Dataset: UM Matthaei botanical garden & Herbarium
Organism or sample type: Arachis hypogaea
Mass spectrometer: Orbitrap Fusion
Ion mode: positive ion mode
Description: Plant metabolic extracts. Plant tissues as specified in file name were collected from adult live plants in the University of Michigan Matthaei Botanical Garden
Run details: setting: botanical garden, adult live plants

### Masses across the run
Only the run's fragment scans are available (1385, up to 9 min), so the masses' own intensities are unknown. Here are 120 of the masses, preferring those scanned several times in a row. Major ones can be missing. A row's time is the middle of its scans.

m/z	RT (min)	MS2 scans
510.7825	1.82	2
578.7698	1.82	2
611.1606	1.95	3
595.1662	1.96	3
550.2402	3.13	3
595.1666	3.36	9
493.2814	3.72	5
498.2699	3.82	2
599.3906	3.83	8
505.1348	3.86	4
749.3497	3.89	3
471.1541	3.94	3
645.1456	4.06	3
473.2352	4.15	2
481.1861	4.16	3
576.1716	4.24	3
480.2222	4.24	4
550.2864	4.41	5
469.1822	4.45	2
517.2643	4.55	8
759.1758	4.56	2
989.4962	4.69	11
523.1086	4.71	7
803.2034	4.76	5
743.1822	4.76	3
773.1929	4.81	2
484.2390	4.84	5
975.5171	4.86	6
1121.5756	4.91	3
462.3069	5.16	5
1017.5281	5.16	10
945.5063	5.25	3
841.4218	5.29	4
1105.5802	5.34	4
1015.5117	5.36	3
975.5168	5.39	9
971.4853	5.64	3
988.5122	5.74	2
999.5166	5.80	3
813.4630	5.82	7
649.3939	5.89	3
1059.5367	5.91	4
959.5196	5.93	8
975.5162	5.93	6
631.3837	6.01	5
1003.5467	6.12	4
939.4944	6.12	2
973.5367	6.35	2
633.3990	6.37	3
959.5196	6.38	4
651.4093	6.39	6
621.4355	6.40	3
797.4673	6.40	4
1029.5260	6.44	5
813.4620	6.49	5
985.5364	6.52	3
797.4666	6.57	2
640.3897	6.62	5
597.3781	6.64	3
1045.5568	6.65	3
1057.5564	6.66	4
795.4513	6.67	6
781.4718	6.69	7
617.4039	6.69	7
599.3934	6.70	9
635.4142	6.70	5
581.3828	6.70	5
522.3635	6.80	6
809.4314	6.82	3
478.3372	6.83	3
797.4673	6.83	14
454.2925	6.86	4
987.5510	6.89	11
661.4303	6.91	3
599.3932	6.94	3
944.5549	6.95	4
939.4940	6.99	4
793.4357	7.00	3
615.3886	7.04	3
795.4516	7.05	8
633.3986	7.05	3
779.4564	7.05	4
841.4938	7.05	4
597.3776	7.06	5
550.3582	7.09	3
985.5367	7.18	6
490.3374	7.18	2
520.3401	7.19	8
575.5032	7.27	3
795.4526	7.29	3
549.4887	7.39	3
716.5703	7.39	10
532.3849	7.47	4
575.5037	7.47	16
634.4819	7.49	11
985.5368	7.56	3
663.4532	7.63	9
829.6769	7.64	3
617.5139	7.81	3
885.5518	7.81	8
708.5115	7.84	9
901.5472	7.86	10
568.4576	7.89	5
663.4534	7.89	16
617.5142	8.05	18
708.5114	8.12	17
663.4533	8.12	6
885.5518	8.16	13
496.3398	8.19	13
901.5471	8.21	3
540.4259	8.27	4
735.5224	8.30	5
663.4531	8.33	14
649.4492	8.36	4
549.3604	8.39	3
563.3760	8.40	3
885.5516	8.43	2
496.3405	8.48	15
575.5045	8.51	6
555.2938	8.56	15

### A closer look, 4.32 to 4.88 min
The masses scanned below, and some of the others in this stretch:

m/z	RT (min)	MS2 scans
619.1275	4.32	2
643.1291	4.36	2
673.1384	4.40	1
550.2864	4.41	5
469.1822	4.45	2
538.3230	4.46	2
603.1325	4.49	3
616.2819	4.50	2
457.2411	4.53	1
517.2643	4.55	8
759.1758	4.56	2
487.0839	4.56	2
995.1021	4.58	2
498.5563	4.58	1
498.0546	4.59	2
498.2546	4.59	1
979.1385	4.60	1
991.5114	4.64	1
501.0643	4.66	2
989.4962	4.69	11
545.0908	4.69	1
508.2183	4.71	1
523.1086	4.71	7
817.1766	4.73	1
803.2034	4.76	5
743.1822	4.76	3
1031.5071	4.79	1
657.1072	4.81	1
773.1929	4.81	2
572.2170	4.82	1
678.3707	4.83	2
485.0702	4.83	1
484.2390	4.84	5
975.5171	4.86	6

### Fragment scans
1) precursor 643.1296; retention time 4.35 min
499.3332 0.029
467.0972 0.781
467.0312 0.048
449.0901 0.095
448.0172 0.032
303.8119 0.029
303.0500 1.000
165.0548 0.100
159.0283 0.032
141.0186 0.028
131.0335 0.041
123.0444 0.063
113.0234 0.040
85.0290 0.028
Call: C30H27O16+; most likely C30H26O16 as [M+H]+. No structure assigned.
Peaks: 123.0444 = C7H7O2+; 131.0335 = C5H7O4+; 165.0548 = C9H9O3+; 303.0500 = C15H11O7+; 467.0972 = C24H19O10+

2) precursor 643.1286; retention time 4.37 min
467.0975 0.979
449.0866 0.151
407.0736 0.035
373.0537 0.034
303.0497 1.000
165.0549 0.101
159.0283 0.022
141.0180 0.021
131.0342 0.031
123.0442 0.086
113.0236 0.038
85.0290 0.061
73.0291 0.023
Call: C30H27O16+; most likely C30H26O16 as [M+H]+. No structure assigned.
Peaks: 85.0290 = C4H5O2+; 123.0442 = C7H7O2+; 165.0549 = C9H9O3+; 303.0497 = C15H11O7+; 449.0866 = C24H17O9+; 467.0975 = C24H19O10+

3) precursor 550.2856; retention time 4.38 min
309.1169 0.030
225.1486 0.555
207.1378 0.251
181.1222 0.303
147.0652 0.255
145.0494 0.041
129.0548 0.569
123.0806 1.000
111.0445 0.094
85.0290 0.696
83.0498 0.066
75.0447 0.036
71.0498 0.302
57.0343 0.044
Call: C25H44NO12+; most likely C25H40O12 as [M+NH4]+. No structure assigned.
Peaks: 57.0343 = C3H5O+; 71.0498 = C4H7O+; 83.0498 = C5H7O+; 85.0290 = C4H5O2+; 111.0445 = C6H7O2+; 123.0806 = C8H11O+; 129.0548 = C6H9O3+; 145.0494 = C6H9O4+; 147.0652 = C6H11O4+; 181.1222 = C11H17O2+; 207.1378 = C13H19O2+; 225.1486 = C13H21O3+

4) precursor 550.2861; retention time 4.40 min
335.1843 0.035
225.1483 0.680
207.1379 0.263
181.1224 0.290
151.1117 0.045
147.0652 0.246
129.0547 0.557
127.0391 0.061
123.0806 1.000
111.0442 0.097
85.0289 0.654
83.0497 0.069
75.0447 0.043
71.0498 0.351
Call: C25H44NO12+; most likely C25H40O12 as [M+NH4]+. No structure assigned.
Peaks: 71.0498 = C4H7O+; 75.0447 = C3H7O2+; 83.0497 = C5H7O+; 85.0289 = C4H5O2+; 111.0442 = C6H7O2+; 123.0806 = C8H11O+; 127.0391 = C6H7O3+; 129.0547 = C6H9O3+; 147.0652 = C6H11O4+; 151.1117 = C10H15O+; 181.1224 = C11H17O2+; 207.1379 = C13H19O2+; 225.1483 = C13H21O3+

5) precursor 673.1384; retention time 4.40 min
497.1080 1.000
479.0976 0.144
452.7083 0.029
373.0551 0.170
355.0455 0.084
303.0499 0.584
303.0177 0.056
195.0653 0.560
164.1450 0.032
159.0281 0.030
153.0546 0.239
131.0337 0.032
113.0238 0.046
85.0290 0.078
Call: Losses from the precursor: C6H8O6 to 497.1080. Low-mass fragments fit 153.0546 C8H9O3+, 85.0290 C4H5O2+. No formula scored well. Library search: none.

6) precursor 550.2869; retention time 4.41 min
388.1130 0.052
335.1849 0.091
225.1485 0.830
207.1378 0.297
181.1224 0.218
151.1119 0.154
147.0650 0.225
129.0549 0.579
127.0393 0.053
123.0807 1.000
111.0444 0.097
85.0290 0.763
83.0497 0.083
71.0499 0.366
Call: C25H44NO12+; most likely C25H40O12 as [M+NH4]+. No structure assigned.
Peaks: 71.0499 = C4H7O+; 83.0497 = C5H7O+; 85.0290 = C4H5O2+; 111.0444 = C6H7O2+; 123.0807 = C8H11O+; 127.0393 = C6H7O3+; 129.0549 = C6H9O3+; 147.0650 = C6H11O4+; 151.1119 = C10H15O+; 181.1224 = C11H17O2+; 207.1378 = C13H19O2+; 225.1485 = C13H21O3+

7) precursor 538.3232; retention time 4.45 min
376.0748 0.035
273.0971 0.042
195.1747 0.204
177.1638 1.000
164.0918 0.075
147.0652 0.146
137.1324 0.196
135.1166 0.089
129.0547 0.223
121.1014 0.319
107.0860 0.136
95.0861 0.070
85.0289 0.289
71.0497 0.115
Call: Level 3: related to the [M+NH4]+ ion of a known compound, CC(O)C=CC1C(C)CC(OC2OC(COC3OCC(O)(CO)C3O)C(O)C(O)C2O)CC1(C)C, with +CH2 (+14.0157 Da). (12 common, 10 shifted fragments) Formula C25H44O11, [M+NH4]+. Suggests one more CH2 (methylated form or homolog). Treat the relationship as a lead only.
Peaks: 71.0497 = C4H7O+; 85.0289 = C4H5O2+; 95.0861 = C7H11+; 107.0860 = C8H11+; 121.1014 = C9H13+; 129.0547 = C6H9O3+; 135.1166 = C10H15+; 137.1324 = C10H17+; 147.0652 = C6H11O4+; 164.0918 = C6H14NO4+; 177.1638 = C13H21+; 195.1747 = C13H23O+; 273.0971 = C12H17O7+

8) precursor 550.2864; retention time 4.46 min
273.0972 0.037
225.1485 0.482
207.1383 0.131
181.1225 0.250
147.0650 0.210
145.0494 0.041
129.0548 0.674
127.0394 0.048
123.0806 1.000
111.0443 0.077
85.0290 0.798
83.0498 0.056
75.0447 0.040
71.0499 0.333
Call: C25H44NO12+; most likely C25H40O12 as [M+NH4]+. No structure assigned.
Peaks: 71.0499 = C4H7O+; 75.0447 = C3H7O2+; 83.0498 = C5H7O+; 85.0290 = C4H5O2+; 111.0443 = C6H7O2+; 123.0806 = C8H11O+; 127.0394 = C6H7O3+; 129.0548 = C6H9O3+; 145.0494 = C6H9O4+; 147.0650 = C6H11O4+; 181.1225 = C11H17O2+; 207.1383 = C13H19O2+; 225.1485 = C13H21O3+

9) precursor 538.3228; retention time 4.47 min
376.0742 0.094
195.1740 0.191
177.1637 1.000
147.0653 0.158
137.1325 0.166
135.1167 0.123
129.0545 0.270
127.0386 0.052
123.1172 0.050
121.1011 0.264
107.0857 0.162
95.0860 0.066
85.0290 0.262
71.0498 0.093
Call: C25H48NO11+; most likely C25H44O11 as [M+NH4]+. No structure assigned.
Peaks: 71.0498 = C4H7O+; 85.0290 = C4H5O2+; 95.0860 = C7H11+; 107.0857 = C8H11+; 121.1011 = C9H13+; 123.1172 = C9H15+; 127.0386 = C6H7O3+; 129.0545 = C6H9O3+; 135.1167 = C10H15+; 137.1325 = C10H17+; 147.0653 = C6H11O4+; 177.1637 = C13H21+; 195.1740 = C13H23O+

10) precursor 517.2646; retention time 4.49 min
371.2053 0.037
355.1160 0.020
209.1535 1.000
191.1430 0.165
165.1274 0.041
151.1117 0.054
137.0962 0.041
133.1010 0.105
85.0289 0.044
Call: The ion is C25H41O11+. Likely class: Fatty Acyls.
Peaks: 85.0289 = C4H5O2+; 133.1010 = C10H13+; 137.0962 = C9H13O+; 151.1117 = C10H15O+; 165.1274 = C11H17O+; 191.1430 = C13H19O+; 209.1535 = C13H21O2+

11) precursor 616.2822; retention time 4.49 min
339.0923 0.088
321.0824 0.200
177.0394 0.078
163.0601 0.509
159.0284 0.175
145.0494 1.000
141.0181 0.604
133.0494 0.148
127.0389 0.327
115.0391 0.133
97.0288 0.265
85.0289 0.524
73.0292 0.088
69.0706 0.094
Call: C25H46NO16+; most likely C25H42O16 as [M+NH4]+. No structure assigned.
Peaks: 69.0706 = C5H9+; 73.0292 = C3H5O2+; 85.0289 = C4H5O2+; 97.0288 = C5H5O2+; 115.0391 = C5H7O3+; 127.0389 = C6H7O3+; 133.0494 = C5H9O4+; 141.0181 = C6H5O4+; 145.0494 = C6H9O4+; 159.0284 = C6H7O5+; 163.0601 = C6H11O5+; 177.0394 = C6H9O6+; 321.0824 = C12H17O10+; 339.0923 = C12H19O11+

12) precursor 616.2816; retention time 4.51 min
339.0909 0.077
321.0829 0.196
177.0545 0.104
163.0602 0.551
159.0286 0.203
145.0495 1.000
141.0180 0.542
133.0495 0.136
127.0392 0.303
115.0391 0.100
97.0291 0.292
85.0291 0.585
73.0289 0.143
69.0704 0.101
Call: C25H46NO16+; most likely C25H42O16 as [M+NH4]+. No structure assigned.
Peaks: 69.0704 = C5H9+; 73.0289 = C3H5O2+; 85.0291 = C4H5O2+; 97.0291 = C5H5O2+; 115.0391 = C5H7O3+; 127.0392 = C6H7O3+; 133.0495 = C5H9O4+; 141.0180 = C6H5O4+; 145.0495 = C6H9O4+; 159.0286 = C6H7O5+; 163.0602 = C6H11O5+; 177.0545 = C10H9O3+; 321.0829 = C12H17O10+

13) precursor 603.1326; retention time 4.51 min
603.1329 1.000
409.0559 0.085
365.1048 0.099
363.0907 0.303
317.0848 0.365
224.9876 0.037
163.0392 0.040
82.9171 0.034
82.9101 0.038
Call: Ion formula probably C26H28NaO15+.
Peaks: 163.0392 = C9H7O3+; 317.0848 = C11H18NaO9+; 363.0907 = C12H20NaO11+; 603.1329 = precursor

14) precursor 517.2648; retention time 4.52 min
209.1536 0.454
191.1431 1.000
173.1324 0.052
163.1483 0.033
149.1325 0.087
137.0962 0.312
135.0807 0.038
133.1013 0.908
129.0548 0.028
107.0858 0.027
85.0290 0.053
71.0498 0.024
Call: The ion is C25H41O11+. Likely class: Fatty Acyls.
Peaks: 85.0290 = C4H5O2+; 133.1013 = C10H13+; 137.0962 = C9H13O+; 149.1325 = C11H17+; 173.1324 = C13H17+; 191.1431 = C13H19O+; 209.1536 = C13H21O2+

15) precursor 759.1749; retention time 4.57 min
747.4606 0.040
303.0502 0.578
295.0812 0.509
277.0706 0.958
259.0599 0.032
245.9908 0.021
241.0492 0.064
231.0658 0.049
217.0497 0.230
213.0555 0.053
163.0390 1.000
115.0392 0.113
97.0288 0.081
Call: [M+H]+ of C35H34O19; a weak lead is O=C(C=Cc1ccc(O)c(O)c1)OC1C(OCC2OC(Oc3c(-c4ccc(O)c(O)c4)oc4cc(O)cc(O)c4c3=O)C(O)C(O)C2O)OCC(O)C1O or something close to it. Likely class: Flavonoids.
Peaks: 97.0288 = C5H5O2+; 115.0392 = C5H7O3+; 163.0390 = C9H7O3+; 213.0555 = C13H9O3+; 217.0497 = C12H9O4+; 231.0658 = C13H11O4+; 241.0492 = C14H9O4+; 277.0706 = C14H13O6+; 295.0812 = C14H15O7+; 303.0502 = C15H11O7+

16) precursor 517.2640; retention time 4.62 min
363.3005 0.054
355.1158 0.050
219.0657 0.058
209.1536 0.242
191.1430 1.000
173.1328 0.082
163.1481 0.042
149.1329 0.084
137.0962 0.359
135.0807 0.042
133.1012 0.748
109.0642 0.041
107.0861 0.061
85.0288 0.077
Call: [M+H]+ of C25H40O11; a weak lead is Gusanlungionoside A, CC1=CC(=O)CC(C)(C)C1C=CC(C)OC1OC(CO)C(O)C(O)C1OC1OC(C)C(O)C(O)C1O or something close to it. Likely class: Fatty Acyls.
Peaks: 85.0288 = C4H5O2+; 107.0861 = C8H11+; 109.0642 = C7H9O+; 133.1012 = C10H13+; 135.0807 = C9H11O+; 137.0962 = C9H13O+; 149.1329 = C11H17+; 163.1481 = C12H19+; 173.1328 = C13H17+; 191.1430 = C13H19O+; 209.1536 = C13H21O2+; 219.0657 = C12H11O4+
Possible structures for C25H40O11 [M+H]+ (probability): Gusanlungionoside A, CC1=CC(=O)CC(C)(C)C1C=CC(C)OC1OC(CO)C(O)C(O)C1OC1OC(C)C(O)C(O)C1O, p=6%; Eriojaposide B, CC1=CC(=O)CC(C)(C)C1C=CC(C)OC1OC(COC2OC(C)C(O)C(O)C2O)C(O)C(O)C1O, p=4%; other, p=90%

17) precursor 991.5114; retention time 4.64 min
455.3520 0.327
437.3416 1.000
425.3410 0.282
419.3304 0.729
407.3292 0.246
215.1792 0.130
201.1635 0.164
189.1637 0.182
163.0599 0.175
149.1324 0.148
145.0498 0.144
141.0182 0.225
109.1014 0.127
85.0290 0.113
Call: C48H79O21+; most likely C48H78O21 as [M+H]+. No structure assigned.
Peaks: 85.0290 = C4H5O2+; 109.1014 = C8H13+; 141.0182 = C6H5O4+; 145.0498 = C6H9O4+; 149.1324 = C11H17+; 163.0599 = C6H11O5+; 201.1635 = C15H21+; 215.1792 = C16H23+; 419.3304 = C30H43O+; 425.3410 = C29H45O2+; 437.3416 = C30H45O2+; 455.3520 = C30H47O3+

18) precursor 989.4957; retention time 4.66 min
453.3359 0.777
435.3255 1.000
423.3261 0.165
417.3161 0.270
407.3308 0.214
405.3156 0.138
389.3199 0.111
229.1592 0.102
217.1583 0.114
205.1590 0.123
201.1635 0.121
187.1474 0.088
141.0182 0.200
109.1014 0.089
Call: [M+H]+ of C48H76O21; a weak lead is CC1(C)CCC2(C(=O)OC3OC(CO)C(O)C(O)C3O)CCC3(C)C(=CCC4C5(C)CC(O)C(OC6OC(C(=O)O)C(O)C(OC7OC(CO)C(O)C(O)C7O)C6O)C(C)(CO)C5CCC43C)C2C1 or something close to it.
Peaks: 109.1014 = C8H13+; 141.0182 = C6H5O4+; 187.1474 = C14H19+; 201.1635 = C15H21+; 205.1590 = C14H21O+; 217.1583 = C15H21O+; 229.1592 = C16H21O+; 389.3199 = C29H41+; 405.3156 = C29H41O+; 407.3308 = C29H43O+; 417.3161 = C30H41O+; 423.3261 = C29H43O2+; 435.3255 = C30H43O2+; 453.3359 = C30H45O3+

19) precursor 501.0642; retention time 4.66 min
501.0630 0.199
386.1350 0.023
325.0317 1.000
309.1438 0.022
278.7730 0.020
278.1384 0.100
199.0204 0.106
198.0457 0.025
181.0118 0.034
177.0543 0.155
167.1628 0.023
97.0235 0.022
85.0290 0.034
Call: Likely Quercetin-3-O-glucuronide, O=C(O)C1OC(Oc2c(-c3ccc(O)c(O)c3)oc3cc(O)cc(O)c3c2=O)C(O)C(O)C1O or a close isomer (C21H18O13, [M+Na]+). Likely class: Flavonoids.
Peaks: 177.0543 = C10H9O3+; 325.0317 = C15H10NaO7+; 501.0630 = precursor

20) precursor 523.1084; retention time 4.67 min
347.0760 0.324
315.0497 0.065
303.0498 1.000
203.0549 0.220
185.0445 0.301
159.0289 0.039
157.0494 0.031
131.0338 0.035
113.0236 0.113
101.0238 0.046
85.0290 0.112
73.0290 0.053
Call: C23H23O14+; most likely C23H22O14 as [M+H]+. No structure assigned. Likely class: Flavonoids.
Peaks: 73.0290 = C3H5O2+; 85.0290 = C4H5O2+; 101.0238 = C4H5O3+; 113.0236 = C5H5O3+; 185.0445 = C8H9O5+; 203.0549 = C8H11O6+; 303.0498 = C15H11O7+; 315.0497 = C16H11O7+; 347.0760 = C17H15O8+
Possible structures for C23H22O14 [M+H]+ (probability): O=C(OCCO)C1OC(Oc2c(-c3ccc(O)c(O)c3)oc3cc(O)cc(O)c3c2=O)C(O)C(O)C1O (in silico), p=11%; other, p=89%

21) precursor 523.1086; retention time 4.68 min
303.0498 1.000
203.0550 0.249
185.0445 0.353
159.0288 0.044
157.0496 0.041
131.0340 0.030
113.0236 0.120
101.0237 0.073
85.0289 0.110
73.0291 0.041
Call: C23H23O14+; most likely C23H22O14 as [M+H]+. No structure assigned. Likely class: Flavonoids.
Peaks: 73.0291 = C3H5O2+; 85.0289 = C4H5O2+; 101.0237 = C4H5O3+; 113.0236 = C5H5O3+; 157.0496 = C7H9O4+; 159.0288 = C6H7O5+; 185.0445 = C8H9O5+; 203.0550 = C8H11O6+; 303.0498 = C15H11O7+
Possible structures for C23H22O14 [M+H]+ (probability): O=C(OCCO)C1OC(Oc2c(-c3ccc(O)c(O)c3)oc3cc(O)cc(O)c3c2=O)C(O)C(O)C1O (in silico), p=11%; other, p=89%

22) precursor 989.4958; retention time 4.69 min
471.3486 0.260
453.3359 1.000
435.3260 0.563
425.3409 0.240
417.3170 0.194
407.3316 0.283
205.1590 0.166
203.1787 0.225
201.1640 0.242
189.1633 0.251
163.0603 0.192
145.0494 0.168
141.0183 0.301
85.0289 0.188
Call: [M+H]+ of C48H76O21; a weak lead is CC1(C)CCC2(C(=O)OC3OC(CO)C(O)C(O)C3O)CCC3(C)C(=CCC4C5(C)CC(O)C(OC6OC(CO)C(O)C(OC7OC(C(=O)O)C(O)C(O)C7O)C6O)C(C)(CO)C5CCC43C)C2C1 or something close to it.
Peaks: 85.0289 = C4H5O2+; 141.0183 = C6H5O4+; 145.0494 = C6H9O4+; 163.0603 = C6H11O5+; 201.1640 = C15H21+; 203.1787 = C15H23+; 205.1590 = C14H21O+; 407.3316 = C29H43O+; 417.3170 = C30H41O+; 425.3409 = C29H45O2+; 435.3260 = C30H43O2+; 453.3359 = C30H45O3+; 471.3486 = C30H47O4+

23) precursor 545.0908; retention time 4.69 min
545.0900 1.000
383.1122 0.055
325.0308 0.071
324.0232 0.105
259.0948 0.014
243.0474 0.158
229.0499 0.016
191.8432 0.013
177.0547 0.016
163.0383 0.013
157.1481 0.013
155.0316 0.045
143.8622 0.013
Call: Elutes with scan 20, and the two masses fit one molecule, C23H22O14, as [M+H]+ there and [M+Na]+ here. The ion is then C23H22NaO14+.
Peaks: 155.0316 = C5H8NaO4+; 163.0383 = C9H7O3+; 177.0547 = C10H9O3+; 229.0499 = C13H9O4+; 243.0474 = C8H12NaO7+; 259.0948 = C13H16NaO4+; 324.0232 = C15H9NaO7+•; 325.0308 = C15H10NaO7+; 545.0900 = precursor
Possible structures for C23H22O14 [M+Na]+ (probability): O=C(CO)OCC1OC(Oc2c(-c3ccc(O)c(O)c3)oc3cc(O)cc(O)c3c2=O)C(O)C(O)C1O (in silico), p=8%; O=CC(O)C(O)C(O)C(O)COC(=O)COc1c(-c2ccc(O)c(O)c2)oc2cc(O)cc(O)c2c1=O, p=6%; O=C(OCCO)C1OC(Oc2c(-c3ccc(O)c(O)c3)oc3cc(O)cc(O)c3c2=O)C(O)C(O)C1O (in silico), p=3%; other, p=83%

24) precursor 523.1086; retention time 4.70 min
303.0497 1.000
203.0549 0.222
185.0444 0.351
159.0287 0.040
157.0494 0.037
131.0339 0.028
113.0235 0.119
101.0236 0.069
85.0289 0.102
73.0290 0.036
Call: C23H23O14+; most likely C23H22O14 as [M+H]+. No structure assigned.
Peaks: 85.0289 = C4H5O2+; 101.0236 = C4H5O3+; 113.0235 = C5H5O3+; 185.0444 = C8H9O5+; 203.0549 = C8H11O6+; 303.0497 = C15H11O7+
Possible structures for C23H22O14 [M+H]+ (probability): O=C(OCCO)C1OC(Oc2c(-c3ccc(O)c(O)c3)oc3cc(O)cc(O)c3c2=O)C(O)C(O)C1O (in silico), p=11%; other, p=89%

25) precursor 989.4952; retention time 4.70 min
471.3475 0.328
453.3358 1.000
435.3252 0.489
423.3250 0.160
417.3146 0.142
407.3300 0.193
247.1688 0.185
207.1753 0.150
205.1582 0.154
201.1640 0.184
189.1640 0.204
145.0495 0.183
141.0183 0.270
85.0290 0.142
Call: C48H77O21+; most likely C48H76O21 as [M+H]+. No structure assigned.
Peaks: 85.0290 = C4H5O2+; 141.0183 = C6H5O4+; 145.0495 = C6H9O4+; 201.1640 = C15H21+; 205.1582 = C14H21O+; 207.1753 = C14H23O+; 247.1688 = C16H23O2+; 407.3300 = C29H43O+; 417.3146 = C30H41O+; 423.3250 = C29H43O2+; 435.3252 = C30H43O2+; 453.3358 = C30H45O3+; 471.3475 = C30H47O4+
Possible structures for C48H76O21 [M+H]+ (probability): CC1(C)CCC2(C(=O)OC3OC(CO)C(O)C(O)C3O)CCC3(C)C(=CCC4C5(C)CC(O)C(OC6OC(C(=O)O)C(OC7OC(CO)C(O)C(O)C7O)C(O)C6O)C(C)(CO)C5CCC43C)C2C1, p=4%; CC1(C)CCC2(C(=O)OC3OC(CO)C(OC4OC(CO)C(O)C(O)C4O)C(O)C3O)CCC3(C)C(=CCC4C5(C)CCC(OC6OC(C(=O)O)C(O)C(O)C6O)C(CO)(CO)C5CCC43C)C2C1, p=4%; CC1(C)CCC2(C(=O)OC3OC(CO)C(O)C(O)C3O)CCC3(C)C(=CCC4C5(C)CC(O)C(OC6OC(C(=O)O)C(O)C(OC7OC(CO)C(O)C(O)C7O)C6O)C(C)(CO)C5CCC43C)C2C1, p=3%; other, p=89%

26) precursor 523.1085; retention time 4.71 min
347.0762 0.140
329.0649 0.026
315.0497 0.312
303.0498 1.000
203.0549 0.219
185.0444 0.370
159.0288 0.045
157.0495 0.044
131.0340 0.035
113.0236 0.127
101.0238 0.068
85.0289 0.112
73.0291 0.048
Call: C23H23O14+; most likely C23H22O14 as [M+H]+. No structure assigned. Likely class: Flavonoids.
Peaks: 73.0291 = C3H5O2+; 85.0289 = C4H5O2+; 101.0238 = C4H5O3+; 113.0236 = C5H5O3+; 157.0495 = C7H9O4+; 159.0288 = C6H7O5+; 185.0444 = C8H9O5+; 203.0549 = C8H11O6+; 303.0498 = C15H11O7+; 315.0497 = C16H11O7+; 347.0762 = C17H15O8+
Possible structures for C23H22O14 [M+H]+ (probability): O=C(OCCO)C1OC(Oc2c(-c3ccc(O)c(O)c3)oc3cc(O)cc(O)c3c2=O)C(O)C(O)C1O (in silico), p=11%; other, p=89%

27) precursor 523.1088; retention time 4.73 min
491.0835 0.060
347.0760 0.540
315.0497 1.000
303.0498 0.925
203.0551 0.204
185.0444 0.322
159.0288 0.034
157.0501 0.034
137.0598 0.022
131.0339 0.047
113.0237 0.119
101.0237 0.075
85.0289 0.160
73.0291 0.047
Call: C23H23O14+; most likely C23H22O14 as [M+H]+. No structure assigned. Likely class: Flavonoids.
Peaks: 73.0291 = C3H5O2+; 85.0289 = C4H5O2+; 101.0237 = C4H5O3+; 113.0237 = C5H5O3+; 131.0339 = C5H7O4+; 185.0444 = C8H9O5+; 203.0551 = C8H11O6+; 303.0498 = C15H11O7+; 315.0497 = C16H11O7+; 347.0760 = C17H15O8+; 491.0835 = C22H19O13+ loss of CH4O
Possible structures for C23H22O14 [M+H]+ (probability): O=C(OCCO)C1OC(Oc2c(-c3ccc(O)c(O)c3)oc3cc(O)cc(O)c3c2=O)C(O)C(O)C1O (in silico), p=11%; other, p=89%

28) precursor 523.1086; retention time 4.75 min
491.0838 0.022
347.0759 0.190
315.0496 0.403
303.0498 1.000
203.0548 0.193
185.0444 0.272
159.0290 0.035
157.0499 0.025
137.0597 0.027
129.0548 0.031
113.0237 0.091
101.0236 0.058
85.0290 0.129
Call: C23H23O14+; most likely C23H22O14 as [M+H]+. No structure assigned. Likely class: Flavonoids.
Peaks: 85.0290 = C4H5O2+; 101.0236 = C4H5O3+; 113.0237 = C5H5O3+; 185.0444 = C8H9O5+; 203.0548 = C8H11O6+; 303.0498 = C15H11O7+; 315.0496 = C16H11O7+; 347.0759 = C17H15O8+
Possible structures for C23H22O14 [M+H]+ (probability): O=C(OCCO)C1OC(Oc2c(-c3ccc(O)c(O)c3)oc3cc(O)cc(O)c3c2=O)C(O)C(O)C1O (in silico), p=11%; other, p=89%

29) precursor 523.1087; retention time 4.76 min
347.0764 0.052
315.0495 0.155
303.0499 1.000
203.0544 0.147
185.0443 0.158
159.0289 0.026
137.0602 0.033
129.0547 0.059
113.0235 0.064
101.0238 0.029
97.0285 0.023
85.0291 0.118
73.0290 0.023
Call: C23H23O14+; most likely C23H22O14 as [M+H]+. No structure assigned. Likely class: Flavonoids.
Peaks: 85.0291 = C4H5O2+; 113.0235 = C5H5O3+; 129.0547 = C6H9O3+; 185.0443 = C8H9O5+; 203.0544 = C8H11O6+; 303.0499 = C15H11O7+; 315.0495 = C16H11O7+; 347.0764 = C17H15O8+
Possible structures for C23H22O14 [M+H]+ (probability): O=C(OCCO)C1OC(Oc2c(-c3ccc(O)c(O)c3)oc3cc(O)cc(O)c3c2=O)C(O)C(O)C1O (in silico), p=11%; other, p=89%

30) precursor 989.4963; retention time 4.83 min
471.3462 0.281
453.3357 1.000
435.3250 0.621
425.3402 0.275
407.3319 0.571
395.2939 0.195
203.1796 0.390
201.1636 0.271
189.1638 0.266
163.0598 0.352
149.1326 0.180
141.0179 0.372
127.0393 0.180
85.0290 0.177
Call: [M+H]+ of C48H76O21; a weak lead is CC1(C)CCC2(C(=O)OC3OC(CO)C(O)C(O)C3O)CCC3(C)C(=CCC4C5(C)CC(O)C(OC6OC(CO)C(O)C(OC7OC(C(=O)O)C(O)C(O)C7O)C6O)C(C)(CO)C5CCC43C)C2C1 or something close to it.
Peaks: 85.0290 = C4H5O2+; 127.0393 = C6H7O3+; 141.0179 = C6H5O4+; 149.1326 = C11H17+; 163.0598 = C6H11O5+; 201.1636 = C15H21+; 203.1796 = C15H23+; 395.2939 = C27H39O2+; 407.3319 = C29H43O+; 425.3402 = C29H45O2+; 435.3250 = C30H43O2+; 453.3357 = C30H45O3+; 471.3462 = C30H47O4+

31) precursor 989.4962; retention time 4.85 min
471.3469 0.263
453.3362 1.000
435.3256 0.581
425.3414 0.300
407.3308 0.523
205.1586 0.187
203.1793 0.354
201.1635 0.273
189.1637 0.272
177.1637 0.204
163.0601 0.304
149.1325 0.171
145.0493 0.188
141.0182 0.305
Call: [M+H]+ of C48H76O21; a weak lead is CC1(C)CCC2(C(=O)OC3OC(CO)C(O)C(O)C3O)CCC3(C)C(=CCC4C5(C)CC(O)C(OC6OC(CO)C(O)C(OC7OC(C(=O)O)C(O)C(O)C7O)C6O)C(C)(CO)C5CCC43C)C2C1 or something close to it.
Peaks: 141.0182 = C6H5O4+; 145.0493 = C6H9O4+; 149.1325 = C11H17+; 163.0601 = C6H11O5+; 177.1637 = C13H21+; 201.1635 = C15H21+; 203.1793 = C15H23+; 205.1586 = C14H21O+; 407.3308 = C29H43O+; 425.3414 = C29H45O2+; 435.3256 = C30H43O2+; 453.3362 = C30H45O3+; 471.3469 = C30H47O4+

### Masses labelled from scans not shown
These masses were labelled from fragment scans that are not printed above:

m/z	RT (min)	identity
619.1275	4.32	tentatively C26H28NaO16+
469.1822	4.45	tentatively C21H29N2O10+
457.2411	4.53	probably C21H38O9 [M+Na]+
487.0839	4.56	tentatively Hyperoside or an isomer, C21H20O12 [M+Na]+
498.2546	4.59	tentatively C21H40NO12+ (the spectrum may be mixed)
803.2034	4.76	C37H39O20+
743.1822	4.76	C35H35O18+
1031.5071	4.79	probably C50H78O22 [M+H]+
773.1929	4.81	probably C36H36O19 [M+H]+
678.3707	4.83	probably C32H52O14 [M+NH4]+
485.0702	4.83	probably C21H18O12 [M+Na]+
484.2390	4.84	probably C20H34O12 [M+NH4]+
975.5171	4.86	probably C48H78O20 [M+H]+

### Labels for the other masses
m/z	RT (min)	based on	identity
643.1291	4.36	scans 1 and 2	probably C30H26O16 [M+H]+
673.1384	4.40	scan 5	no label
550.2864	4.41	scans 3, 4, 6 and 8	probably C25H40O12 [M+NH4]+
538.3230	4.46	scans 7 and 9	probably C25H44O11 [M+NH4]+
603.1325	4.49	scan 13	tentatively C26H28NaO15+
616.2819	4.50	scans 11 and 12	probably C25H42O16 [M+NH4]+
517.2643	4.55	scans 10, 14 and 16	tentatively Gusanlungionoside A or an isomer, C25H40O11 [M+H]+
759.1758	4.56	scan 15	tentatively O=C(C=Cc1ccc(O)c(O)c1)OC1C(OCC2OC(Oc3c(-c4ccc(O)c(O)c4)oc4cc(O)cc(O)c4c3=O)C(O)C(O)C2O)OCC(O)C1O or an isomer, C35H34O19 [M+H]+
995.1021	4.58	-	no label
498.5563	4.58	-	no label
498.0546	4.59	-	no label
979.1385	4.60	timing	probably [2M+Na]+ of the molecule that gives 501.0643 (likely Quercetin-3-O-glucuronide or an isomer)
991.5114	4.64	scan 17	probably C48H78O21 [M+H]+
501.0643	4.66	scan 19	likely Quercetin-3-O-glucuronide or an isomer, C21H18O13 [M+Na]+
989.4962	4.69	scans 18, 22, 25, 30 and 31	tentatively CC1(C)CCC2(C(=O)OC3OC(CO)C(O)C(O)C3O)CCC3(C)C(=CCC4C5(C)CC(O)C(OC6OC(C(=O)O)C(O)C(OC7OC(CO)C(O)C(O)C7O)C6O)C(C)(CO)C5CCC43C)C2C1 or an isomer, C48H76O21 [M+H]+
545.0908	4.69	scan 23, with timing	probably [M+Na]+ of the molecule that gives 523.1086 (C23H22O14)
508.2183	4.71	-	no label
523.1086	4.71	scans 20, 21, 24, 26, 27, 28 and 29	probably C23H22O14 [M+H]+
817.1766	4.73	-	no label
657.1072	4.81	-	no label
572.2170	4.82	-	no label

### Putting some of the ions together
- At 4.66 min, 2 masses probably come from one molecule, likely Quercetin-3-O-glucuronide or an isomer (C21H18O13): 501.0643 [M+Na]+ and 979.1385 [2M+Na]+.
- At 4.71 min, 2 masses probably come from one molecule, C23H22O14: 523.1086 [M+H]+ and 545.0908 [M+Na]+.